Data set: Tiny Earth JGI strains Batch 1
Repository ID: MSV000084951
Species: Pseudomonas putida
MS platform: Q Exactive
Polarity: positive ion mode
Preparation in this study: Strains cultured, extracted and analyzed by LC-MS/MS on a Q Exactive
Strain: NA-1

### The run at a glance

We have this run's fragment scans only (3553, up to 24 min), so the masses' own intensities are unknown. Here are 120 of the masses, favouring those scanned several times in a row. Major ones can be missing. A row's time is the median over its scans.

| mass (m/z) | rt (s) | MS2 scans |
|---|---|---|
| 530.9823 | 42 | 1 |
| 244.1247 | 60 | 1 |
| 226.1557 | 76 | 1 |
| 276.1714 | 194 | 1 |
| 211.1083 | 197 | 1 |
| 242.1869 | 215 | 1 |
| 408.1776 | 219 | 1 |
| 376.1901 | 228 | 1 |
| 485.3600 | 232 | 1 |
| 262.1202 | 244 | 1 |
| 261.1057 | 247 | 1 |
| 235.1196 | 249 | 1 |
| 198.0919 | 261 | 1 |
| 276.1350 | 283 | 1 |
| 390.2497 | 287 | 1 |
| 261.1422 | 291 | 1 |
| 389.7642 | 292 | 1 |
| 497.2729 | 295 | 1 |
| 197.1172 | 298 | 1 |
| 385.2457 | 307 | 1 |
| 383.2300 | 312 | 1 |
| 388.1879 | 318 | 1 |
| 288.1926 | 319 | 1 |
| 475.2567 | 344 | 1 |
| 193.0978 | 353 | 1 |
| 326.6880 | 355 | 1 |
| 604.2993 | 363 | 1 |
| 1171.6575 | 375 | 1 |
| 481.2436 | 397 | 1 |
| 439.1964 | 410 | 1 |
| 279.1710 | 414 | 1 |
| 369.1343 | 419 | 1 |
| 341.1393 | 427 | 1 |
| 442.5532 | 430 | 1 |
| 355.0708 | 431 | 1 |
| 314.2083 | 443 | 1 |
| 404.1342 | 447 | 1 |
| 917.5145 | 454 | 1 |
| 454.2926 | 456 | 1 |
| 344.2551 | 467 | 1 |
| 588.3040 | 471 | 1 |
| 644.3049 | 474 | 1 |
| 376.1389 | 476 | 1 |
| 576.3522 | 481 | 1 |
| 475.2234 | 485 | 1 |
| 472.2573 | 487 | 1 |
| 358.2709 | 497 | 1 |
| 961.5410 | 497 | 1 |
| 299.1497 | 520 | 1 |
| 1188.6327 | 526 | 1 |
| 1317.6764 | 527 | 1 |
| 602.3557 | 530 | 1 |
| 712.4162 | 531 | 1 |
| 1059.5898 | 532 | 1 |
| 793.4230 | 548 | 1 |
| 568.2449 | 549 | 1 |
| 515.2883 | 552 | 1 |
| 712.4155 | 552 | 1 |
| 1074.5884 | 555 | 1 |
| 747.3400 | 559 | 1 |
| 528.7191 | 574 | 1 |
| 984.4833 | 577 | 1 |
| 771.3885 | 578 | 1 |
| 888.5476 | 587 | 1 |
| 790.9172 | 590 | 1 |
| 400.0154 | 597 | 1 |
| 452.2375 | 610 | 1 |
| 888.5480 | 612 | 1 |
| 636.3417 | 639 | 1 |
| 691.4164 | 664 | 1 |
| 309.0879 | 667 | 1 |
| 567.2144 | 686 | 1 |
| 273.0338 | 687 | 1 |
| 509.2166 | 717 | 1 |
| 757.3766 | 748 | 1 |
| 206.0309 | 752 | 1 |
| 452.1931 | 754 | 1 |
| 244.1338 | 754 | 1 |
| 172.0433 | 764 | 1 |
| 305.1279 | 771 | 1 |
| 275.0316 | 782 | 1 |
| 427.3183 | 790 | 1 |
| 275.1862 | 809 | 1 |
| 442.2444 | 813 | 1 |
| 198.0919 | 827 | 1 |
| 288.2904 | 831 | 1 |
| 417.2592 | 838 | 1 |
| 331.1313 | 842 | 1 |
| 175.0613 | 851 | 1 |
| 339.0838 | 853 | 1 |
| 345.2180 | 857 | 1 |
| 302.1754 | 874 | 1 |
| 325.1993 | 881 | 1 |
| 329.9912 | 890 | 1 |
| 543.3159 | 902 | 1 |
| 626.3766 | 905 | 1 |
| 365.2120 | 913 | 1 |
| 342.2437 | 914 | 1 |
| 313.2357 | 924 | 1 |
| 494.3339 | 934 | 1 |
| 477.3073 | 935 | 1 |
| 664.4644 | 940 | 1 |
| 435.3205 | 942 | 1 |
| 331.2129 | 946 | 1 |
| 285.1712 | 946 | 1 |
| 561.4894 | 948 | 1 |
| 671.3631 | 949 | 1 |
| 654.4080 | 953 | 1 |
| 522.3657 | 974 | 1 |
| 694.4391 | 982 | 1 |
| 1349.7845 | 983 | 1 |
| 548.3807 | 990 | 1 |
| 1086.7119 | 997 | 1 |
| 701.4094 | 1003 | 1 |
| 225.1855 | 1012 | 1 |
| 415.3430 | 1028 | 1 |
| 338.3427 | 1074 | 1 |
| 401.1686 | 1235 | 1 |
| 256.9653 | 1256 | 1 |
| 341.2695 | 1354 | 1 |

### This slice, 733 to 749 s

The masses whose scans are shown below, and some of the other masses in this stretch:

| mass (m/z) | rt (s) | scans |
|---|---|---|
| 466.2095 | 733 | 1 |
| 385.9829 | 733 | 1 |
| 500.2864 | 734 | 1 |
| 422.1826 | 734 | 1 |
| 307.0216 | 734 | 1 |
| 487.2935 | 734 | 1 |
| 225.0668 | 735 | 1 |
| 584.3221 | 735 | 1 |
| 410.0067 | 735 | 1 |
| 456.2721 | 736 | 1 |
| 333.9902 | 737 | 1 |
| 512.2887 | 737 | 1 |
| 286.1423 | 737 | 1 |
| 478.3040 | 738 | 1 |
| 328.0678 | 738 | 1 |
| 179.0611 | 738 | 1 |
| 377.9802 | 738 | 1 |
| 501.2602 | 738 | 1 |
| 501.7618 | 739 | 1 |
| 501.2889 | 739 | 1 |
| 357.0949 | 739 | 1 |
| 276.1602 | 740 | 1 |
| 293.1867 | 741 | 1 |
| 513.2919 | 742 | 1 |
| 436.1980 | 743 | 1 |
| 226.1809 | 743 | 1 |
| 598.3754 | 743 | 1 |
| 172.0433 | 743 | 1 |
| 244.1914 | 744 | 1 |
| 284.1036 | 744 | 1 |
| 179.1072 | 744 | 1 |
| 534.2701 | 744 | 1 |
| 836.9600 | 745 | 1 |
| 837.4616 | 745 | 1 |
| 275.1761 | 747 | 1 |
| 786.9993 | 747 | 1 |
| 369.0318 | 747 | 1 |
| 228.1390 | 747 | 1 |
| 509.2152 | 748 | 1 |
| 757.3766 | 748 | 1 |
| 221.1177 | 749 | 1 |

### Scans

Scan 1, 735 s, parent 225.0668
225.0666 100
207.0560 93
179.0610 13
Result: [M+H]+ of C13H8N2O2; probably phenazine-1-carboxylic acid, O=C(O)c1cccc2nc3ccccc3nc12 or a near isomer.
Peak assignments: m/z 225.0666 C13H9N2O2+ precursor | m/z 207.0560 C13H7N2O+ | m/z 179.0610 C12H7N2+
Structure candidates for C13H8N2O2 [M+H]+, most likely first: 0.45 phenazine-1-carboxylic acid, O=C(O)c1cccc2nc3ccccc3nc12 | 0.55 none of these

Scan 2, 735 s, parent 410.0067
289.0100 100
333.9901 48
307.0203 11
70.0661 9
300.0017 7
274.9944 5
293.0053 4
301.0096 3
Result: Ranked ion formulas (unconfirmed): C16H7F3N3O5S+, score 0.24. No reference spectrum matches.

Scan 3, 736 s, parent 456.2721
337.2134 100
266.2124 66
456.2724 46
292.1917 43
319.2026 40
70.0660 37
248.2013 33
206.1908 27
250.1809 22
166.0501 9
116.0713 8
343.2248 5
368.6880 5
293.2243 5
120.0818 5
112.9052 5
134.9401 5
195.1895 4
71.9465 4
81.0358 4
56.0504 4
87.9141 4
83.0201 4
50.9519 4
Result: Low-mass fragments fit 116.0713 C5H10NO2+. Ranked ion formulas (unconfirmed): C22H38N3O7+, score 0.42. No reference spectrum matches.

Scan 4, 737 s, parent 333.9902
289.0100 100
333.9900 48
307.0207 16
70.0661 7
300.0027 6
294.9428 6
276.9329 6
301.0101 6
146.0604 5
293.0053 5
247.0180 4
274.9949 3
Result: Ranked ion formulas (unconfirmed): C15H13BrNOS+, score 0.29; C10H9ClN3O6S+, score 0.13. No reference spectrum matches.

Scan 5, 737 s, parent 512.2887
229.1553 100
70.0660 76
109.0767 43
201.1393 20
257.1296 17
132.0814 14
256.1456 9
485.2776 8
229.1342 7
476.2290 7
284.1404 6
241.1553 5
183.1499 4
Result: Ion C27H38N5O5+, likely [M+H]+ of C27H37N5O5; structure open.
Peak assignments: m/z 485.2776 C26H37N4O5+ | m/z 284.1404 C16H18N3O2+ | m/z 257.1296 C15H17N2O2+ | m/z 256.1456 C15H18N3O+ | m/z 241.1553 C12H21N2O3+ | m/z 229.1553 C11H21N2O3+ | m/z 229.1342 C14H17N2O+ | m/z 201.1393 C13H17N2+ | m/z 183.1499 C10H19N2O+ | m/z 132.0814 C9H10N+ | m/z 109.0767 C6H9N2+ | m/z 70.0660 C4H8N+

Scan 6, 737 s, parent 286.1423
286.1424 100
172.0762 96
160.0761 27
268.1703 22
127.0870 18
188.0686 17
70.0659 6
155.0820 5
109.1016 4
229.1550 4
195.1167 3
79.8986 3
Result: Tentative composition C15H21NNaO3+.
Peak assignments: m/z 286.1424 C15H21NNaO3+ precursor | m/z 188.0686 C9H11NNaO2+ | m/z 172.0762 C11H10NO+ | m/z 160.0761 C10H10NO+ | m/z 109.1016 C8H13+ | m/z 70.0659 C4H8N+

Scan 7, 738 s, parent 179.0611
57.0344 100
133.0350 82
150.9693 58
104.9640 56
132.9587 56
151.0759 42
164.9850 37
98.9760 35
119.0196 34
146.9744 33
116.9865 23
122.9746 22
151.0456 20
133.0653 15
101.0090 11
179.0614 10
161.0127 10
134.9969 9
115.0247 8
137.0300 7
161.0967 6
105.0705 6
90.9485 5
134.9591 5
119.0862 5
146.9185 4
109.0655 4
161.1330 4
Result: Tentative composition C12H7N2+. May be an in-source fragment. Much of the strong signal is not assigned to this ion.

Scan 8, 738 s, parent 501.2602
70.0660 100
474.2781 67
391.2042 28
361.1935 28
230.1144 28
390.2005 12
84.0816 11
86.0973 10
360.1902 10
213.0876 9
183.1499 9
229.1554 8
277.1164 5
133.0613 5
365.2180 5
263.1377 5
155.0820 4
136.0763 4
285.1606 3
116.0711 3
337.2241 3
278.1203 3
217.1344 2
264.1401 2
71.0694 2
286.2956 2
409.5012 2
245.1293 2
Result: Low-mass fragments fit 86.0973 C5H12N+, 84.0816 C5H10N+. No confident formula. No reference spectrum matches.

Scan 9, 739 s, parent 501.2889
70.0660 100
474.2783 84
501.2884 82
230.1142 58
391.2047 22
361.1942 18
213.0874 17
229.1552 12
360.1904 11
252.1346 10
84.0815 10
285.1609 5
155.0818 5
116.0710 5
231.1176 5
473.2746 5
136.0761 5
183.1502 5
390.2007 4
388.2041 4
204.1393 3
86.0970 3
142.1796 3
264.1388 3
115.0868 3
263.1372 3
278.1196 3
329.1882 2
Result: Losses from the precursor: HCN to 474.2783. Low-mass fragments fit 155.0818 C7H11N2O2+, 84.0815 C5H10N+. No confident formula. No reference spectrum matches.

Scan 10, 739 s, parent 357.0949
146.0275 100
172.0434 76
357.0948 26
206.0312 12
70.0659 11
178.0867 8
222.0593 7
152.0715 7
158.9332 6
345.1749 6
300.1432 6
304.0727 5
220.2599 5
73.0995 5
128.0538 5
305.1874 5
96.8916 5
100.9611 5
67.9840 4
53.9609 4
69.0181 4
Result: Low-mass fragments fit 152.0715 C8H10NO2+, 70.0659 C4H8N+. Ranked ion formulas (unconfirmed): C15H21N2O4S2+, score 0.46. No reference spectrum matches.

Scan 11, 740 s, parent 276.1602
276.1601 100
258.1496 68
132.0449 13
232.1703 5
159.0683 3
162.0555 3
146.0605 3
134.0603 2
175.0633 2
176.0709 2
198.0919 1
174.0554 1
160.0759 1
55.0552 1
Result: The ion is C16H22NO3+.
Peak assignments: m/z 276.1601 C16H22NO3+ precursor | m/z 258.1496 C16H20NO2+ | m/z 232.1703 C15H22NO+ | m/z 162.0555 C9H8NO2+ | m/z 146.0605 C9H8NO+ | m/z 132.0449 C8H6NO+

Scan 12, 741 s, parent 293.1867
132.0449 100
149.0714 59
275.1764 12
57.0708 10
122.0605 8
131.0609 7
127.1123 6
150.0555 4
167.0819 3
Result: The ion is C16H25N2O3+.
Peak assignments: m/z 275.1764 C16H23N2O2+ | m/z 149.0714 C8H9N2O+ | m/z 132.0449 C8H6NO+ | m/z 131.0609 C8H7N2+ | m/z 127.1123 C8H15O+ | m/z 122.0605 C7H8NO+ | m/z 57.0708 C4H9+

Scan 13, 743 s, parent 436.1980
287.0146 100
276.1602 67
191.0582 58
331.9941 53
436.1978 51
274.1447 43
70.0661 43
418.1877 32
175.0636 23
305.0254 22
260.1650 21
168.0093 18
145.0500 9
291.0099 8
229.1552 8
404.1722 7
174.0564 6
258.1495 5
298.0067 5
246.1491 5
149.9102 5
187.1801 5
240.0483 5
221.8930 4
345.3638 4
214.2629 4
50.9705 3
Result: Tentative composition C22H30NO8+.
Peak assignments: m/z 436.1978 C22H30NO8+ precursor | m/z 418.1877 C22H28NO7+ | m/z 404.1722 C21H26NO7+ | m/z 276.1602 C16H22NO3+ | m/z 274.1447 C16H20NO3+ | m/z 260.1650 C16H22NO2+ | m/z 258.1495 C16H20NO2+ | m/z 246.1491 C15H20NO2+ | m/z 191.0582 C10H9NO3+• | m/z 175.0636 C10H9NO2+• | m/z 174.0564 C10H8NO2+ | m/z 145.0500 C6H9O4+ | m/z 70.0661 C4H8N+

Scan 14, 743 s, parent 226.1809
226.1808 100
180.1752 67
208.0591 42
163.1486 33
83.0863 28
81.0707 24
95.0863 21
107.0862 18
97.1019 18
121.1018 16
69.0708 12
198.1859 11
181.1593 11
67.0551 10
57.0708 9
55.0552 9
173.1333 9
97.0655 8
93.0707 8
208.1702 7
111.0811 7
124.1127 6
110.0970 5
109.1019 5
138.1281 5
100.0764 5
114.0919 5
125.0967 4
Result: The ion is C13H24NO2+.
Peak assignments: m/z 226.1808 C13H24NO2+ precursor | m/z 208.1702 C13H22NO+ | m/z 198.1859 C12H24NO+ | m/z 181.1593 C12H21O+ | m/z 180.1752 C12H22N+ | m/z 173.1333 C13H17+ | m/z 163.1486 C12H19+ | m/z 138.1281 C9H16N+ | m/z 125.0967 C8H13O+ | m/z 124.1127 C8H14N+ | m/z 121.1018 C9H13+ | m/z 114.0919 C6H12NO+ | m/z 111.0811 C7H11O+ | m/z 110.0970 C7H12N+ | m/z 109.1019 C8H13+ | m/z 107.0862 C8H11+ | m/z 100.0764 C5H10NO+ | m/z 97.1019 C7H13+ | m/z 97.0655 C6H9O+ | m/z 95.0863 C7H11+ | m/z 93.0707 C7H9+ | m/z 83.0863 C6H11+ | m/z 81.0707 C6H9+ | m/z 69.0708 C5H9+ | m/z 67.0551 C5H7+ | m/z 57.0708 C4H9+ | m/z 55.0552 C4H7+
Structure candidates, most likely first: 0.09 13-amino-13-oxotridecanoic acid, NC(=O)CCCCCCCCCCCC(=O)O as [M+H-H2O]+ (in silico) | 0.03 azacyclotetradecane-2,14-dione, O=C1CCCCCCCCCCCC(=O)N1 as [M+H]+ | 0.03 12-(methylamino)-12-oxododecanoic acid, CNC(=O)CCCCCCCCCCC(=O)O as [M+H-H2O]+ | 0.85 none of these

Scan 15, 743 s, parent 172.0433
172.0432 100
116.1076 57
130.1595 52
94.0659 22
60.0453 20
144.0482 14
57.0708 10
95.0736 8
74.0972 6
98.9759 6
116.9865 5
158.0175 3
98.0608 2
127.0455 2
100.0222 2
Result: Tentative composition C7H10NO2S+. The call may need more than this one scan.

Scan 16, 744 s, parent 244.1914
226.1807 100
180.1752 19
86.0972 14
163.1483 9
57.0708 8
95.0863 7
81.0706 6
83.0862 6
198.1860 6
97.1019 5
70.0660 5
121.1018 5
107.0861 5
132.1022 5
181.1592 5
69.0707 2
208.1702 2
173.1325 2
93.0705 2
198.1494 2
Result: Ion C13H26NO3+, likely [M+H]+ of C13H25NO3; structure open. Likely class: Fatty Acyls.
Peak assignments: m/z 226.1807 C13H24NO2+ | m/z 198.1860 C12H24NO+ | m/z 181.1592 C12H21O+ | m/z 180.1752 C12H22N+ | m/z 163.1483 C12H19+ | m/z 132.1022 C6H14NO2+ | m/z 121.1018 C9H13+ | m/z 107.0861 C8H11+ | m/z 97.1019 C7H13+ | m/z 95.0863 C7H11+ | m/z 86.0972 C5H12N+ | m/z 83.0862 C6H11+ | m/z 81.0706 C6H9+ | m/z 70.0660 C4H8N+ | m/z 57.0708 C4H9+
Structure candidates for C13H25NO3 [M+H]+, most likely first: 0.21 13-amino-13-oxotridecanoic acid, NC(=O)CCCCCCCCCCCC(=O)O (in silico) | 0.79 none of these

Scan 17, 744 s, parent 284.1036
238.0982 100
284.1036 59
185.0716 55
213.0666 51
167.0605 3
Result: Ion C15H14N3O3+, likely [M+H]+ of C15H13N3O3; structure open.
Peak assignments: m/z 284.1036 C15H14N3O3+ precursor | m/z 238.0982 C14H12N3O+ | m/z 213.0666 C12H9N2O2+ | m/z 185.0716 C11H9N2O+
Structure candidates for C15H13N3O3 [M+H]+, most likely first: 0.29 2-(9H-pyrido[3,4-b]indole-3-carbonylamino)propanoic acid, CC(NC(=O)c1cc2c(cn1)[nH]c1ccccc12)C(=O)O | 0.15 CC(NC(=O)c1nccc2c1[nH]c1ccccc12)C(=O)O (in silico) | 0.56 none of these

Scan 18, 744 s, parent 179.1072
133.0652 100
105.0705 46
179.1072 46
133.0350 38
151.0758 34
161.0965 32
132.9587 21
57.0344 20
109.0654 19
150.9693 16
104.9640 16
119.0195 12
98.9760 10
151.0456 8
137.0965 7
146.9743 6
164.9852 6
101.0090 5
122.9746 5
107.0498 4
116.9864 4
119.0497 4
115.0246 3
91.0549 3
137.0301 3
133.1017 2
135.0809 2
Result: Ion C11H15O2+, likely [M+H]+ of C11H14O2; structure open.
Peak assignments: m/z 179.1072 C11H15O2+ precursor | m/z 161.0965 C11H13O+ | m/z 151.0758 C9H11O2+ | m/z 137.0965 C9H13O+ | m/z 133.0652 C9H9O+ | m/z 109.0654 C7H9O+ | m/z 107.0498 C7H7O+ | m/z 105.0705 C8H9+ | m/z 57.0344 C3H5O+

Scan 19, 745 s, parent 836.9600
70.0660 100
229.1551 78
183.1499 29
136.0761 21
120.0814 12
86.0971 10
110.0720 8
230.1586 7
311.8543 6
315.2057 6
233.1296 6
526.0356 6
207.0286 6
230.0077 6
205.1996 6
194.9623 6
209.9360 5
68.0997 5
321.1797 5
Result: Low-mass fragments fit 136.0761 C8H10NO+, 120.0814 C8H10N+, 110.0720 C5H8N3+, 86.0971 C5H12N+. Often a marker: 136.0761 (tyrosine immonium); isomers are possible. No confident formula. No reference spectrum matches.

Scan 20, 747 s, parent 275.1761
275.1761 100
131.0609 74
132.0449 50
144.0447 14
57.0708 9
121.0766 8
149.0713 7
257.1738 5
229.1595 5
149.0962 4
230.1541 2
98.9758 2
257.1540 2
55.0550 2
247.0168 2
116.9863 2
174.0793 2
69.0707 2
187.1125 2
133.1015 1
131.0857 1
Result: Tentative composition C16H23N2O2+.
Peak assignments: m/z 275.1761 C16H23N2O2+ precursor | m/z 149.0962 C10H13O+ | m/z 149.0713 C8H9N2O+ | m/z 144.0447 C9H6NO+ | m/z 132.0449 C8H6NO+ | m/z 131.0609 C8H7N2+ | m/z 121.0766 C7H9N2+ | m/z 57.0708 C4H9+

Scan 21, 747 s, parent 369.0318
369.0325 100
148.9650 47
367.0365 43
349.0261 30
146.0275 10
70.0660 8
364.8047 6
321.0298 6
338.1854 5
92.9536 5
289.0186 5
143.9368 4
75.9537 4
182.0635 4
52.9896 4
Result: Losses from the precursor: HF to 349.0261, CH4S to 321.0298. No confident formula. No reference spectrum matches.

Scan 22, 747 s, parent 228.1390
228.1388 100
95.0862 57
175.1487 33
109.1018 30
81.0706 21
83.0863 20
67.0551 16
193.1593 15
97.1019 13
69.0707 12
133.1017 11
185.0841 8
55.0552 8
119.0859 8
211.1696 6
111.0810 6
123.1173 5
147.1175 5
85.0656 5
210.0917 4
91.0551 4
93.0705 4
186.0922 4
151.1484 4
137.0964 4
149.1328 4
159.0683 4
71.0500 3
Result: The ion is C15H18NO+.
Peak assignments: m/z 228.1388 C15H18NO+ precursor | m/z 186.0922 C12H12NO+ | m/z 185.0841 C12H11NO+• | m/z 147.1175 C11H15+ | m/z 137.0964 C9H13O+ | m/z 133.1017 C10H13+ | m/z 123.1173 C9H15+ | m/z 119.0859 C9H11+ | m/z 111.0810 C7H11O+ | m/z 109.1018 C8H13+ | m/z 97.1019 C7H13+ | m/z 95.0862 C7H11+ | m/z 93.0705 C7H9+ | m/z 91.0551 C7H7+ | m/z 85.0656 C5H9O+ | m/z 83.0863 C6H11+ | m/z 81.0706 C6H9+ | m/z 71.0500 C4H7O+ | m/z 69.0707 C5H9+ | m/z 67.0551 C5H7+ | m/z 55.0552 C4H7+

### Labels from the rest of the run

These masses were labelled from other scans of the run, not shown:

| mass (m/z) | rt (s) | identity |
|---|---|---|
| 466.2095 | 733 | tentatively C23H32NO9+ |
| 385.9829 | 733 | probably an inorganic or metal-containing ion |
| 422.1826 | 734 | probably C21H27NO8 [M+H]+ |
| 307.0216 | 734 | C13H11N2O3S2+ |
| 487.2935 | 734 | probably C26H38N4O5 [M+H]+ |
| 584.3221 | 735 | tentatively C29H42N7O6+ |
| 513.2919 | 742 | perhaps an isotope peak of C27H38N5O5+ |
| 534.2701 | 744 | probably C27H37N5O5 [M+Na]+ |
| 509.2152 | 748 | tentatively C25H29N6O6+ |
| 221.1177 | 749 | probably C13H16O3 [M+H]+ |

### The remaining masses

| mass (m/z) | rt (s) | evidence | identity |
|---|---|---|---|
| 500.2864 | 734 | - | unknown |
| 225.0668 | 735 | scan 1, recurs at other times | likely phenazine-1-carboxylic acid or an isomer, C13H8N2O2 [M+H]+ (perhaps background, or a peak's tail) |
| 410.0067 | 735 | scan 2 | unknown |
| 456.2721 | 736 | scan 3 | unknown |
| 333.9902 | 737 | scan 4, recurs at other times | unknown (perhaps background, or a peak's tail) |
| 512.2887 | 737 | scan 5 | probably C27H37N5O5 [M+H]+ |
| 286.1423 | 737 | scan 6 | tentatively C15H21NNaO3+ |
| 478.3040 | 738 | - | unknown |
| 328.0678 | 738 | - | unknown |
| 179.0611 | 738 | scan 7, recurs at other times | tentatively C12H7N2+ (the spectrum may be mixed) (perhaps background, or a peak's tail) |
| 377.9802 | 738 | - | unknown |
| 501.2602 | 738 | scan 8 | unknown |
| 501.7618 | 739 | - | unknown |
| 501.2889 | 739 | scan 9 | unknown |
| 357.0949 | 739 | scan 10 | unknown |
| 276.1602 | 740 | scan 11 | C16H22NO3+ |
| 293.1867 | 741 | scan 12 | C16H25N2O3+ |
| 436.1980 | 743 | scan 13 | tentatively C22H30NO8+ |
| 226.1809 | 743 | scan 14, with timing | probably [M+H-H2O]+ of the molecule that gives 244.1914 (C13H25NO3) |
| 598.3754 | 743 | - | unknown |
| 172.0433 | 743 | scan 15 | tentatively C7H10NO2S+ |
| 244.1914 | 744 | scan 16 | probably C13H25NO3 [M+H]+ |
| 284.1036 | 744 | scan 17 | probably C15H13N3O3 [M+H]+ |
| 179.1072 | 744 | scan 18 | probably C11H14O2 [M+H]+ |
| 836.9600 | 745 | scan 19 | unknown |
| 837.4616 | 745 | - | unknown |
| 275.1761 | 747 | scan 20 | tentatively C16H23N2O2+ |
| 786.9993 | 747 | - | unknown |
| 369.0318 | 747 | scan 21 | unknown |
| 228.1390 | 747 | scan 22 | C15H18NO+ |
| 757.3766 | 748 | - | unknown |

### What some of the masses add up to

- At 744 s, 2 masses probably come from one molecule, C13H25NO3: 244.1914 [M+H]+ and 226.1809 [M+H-H2O]+.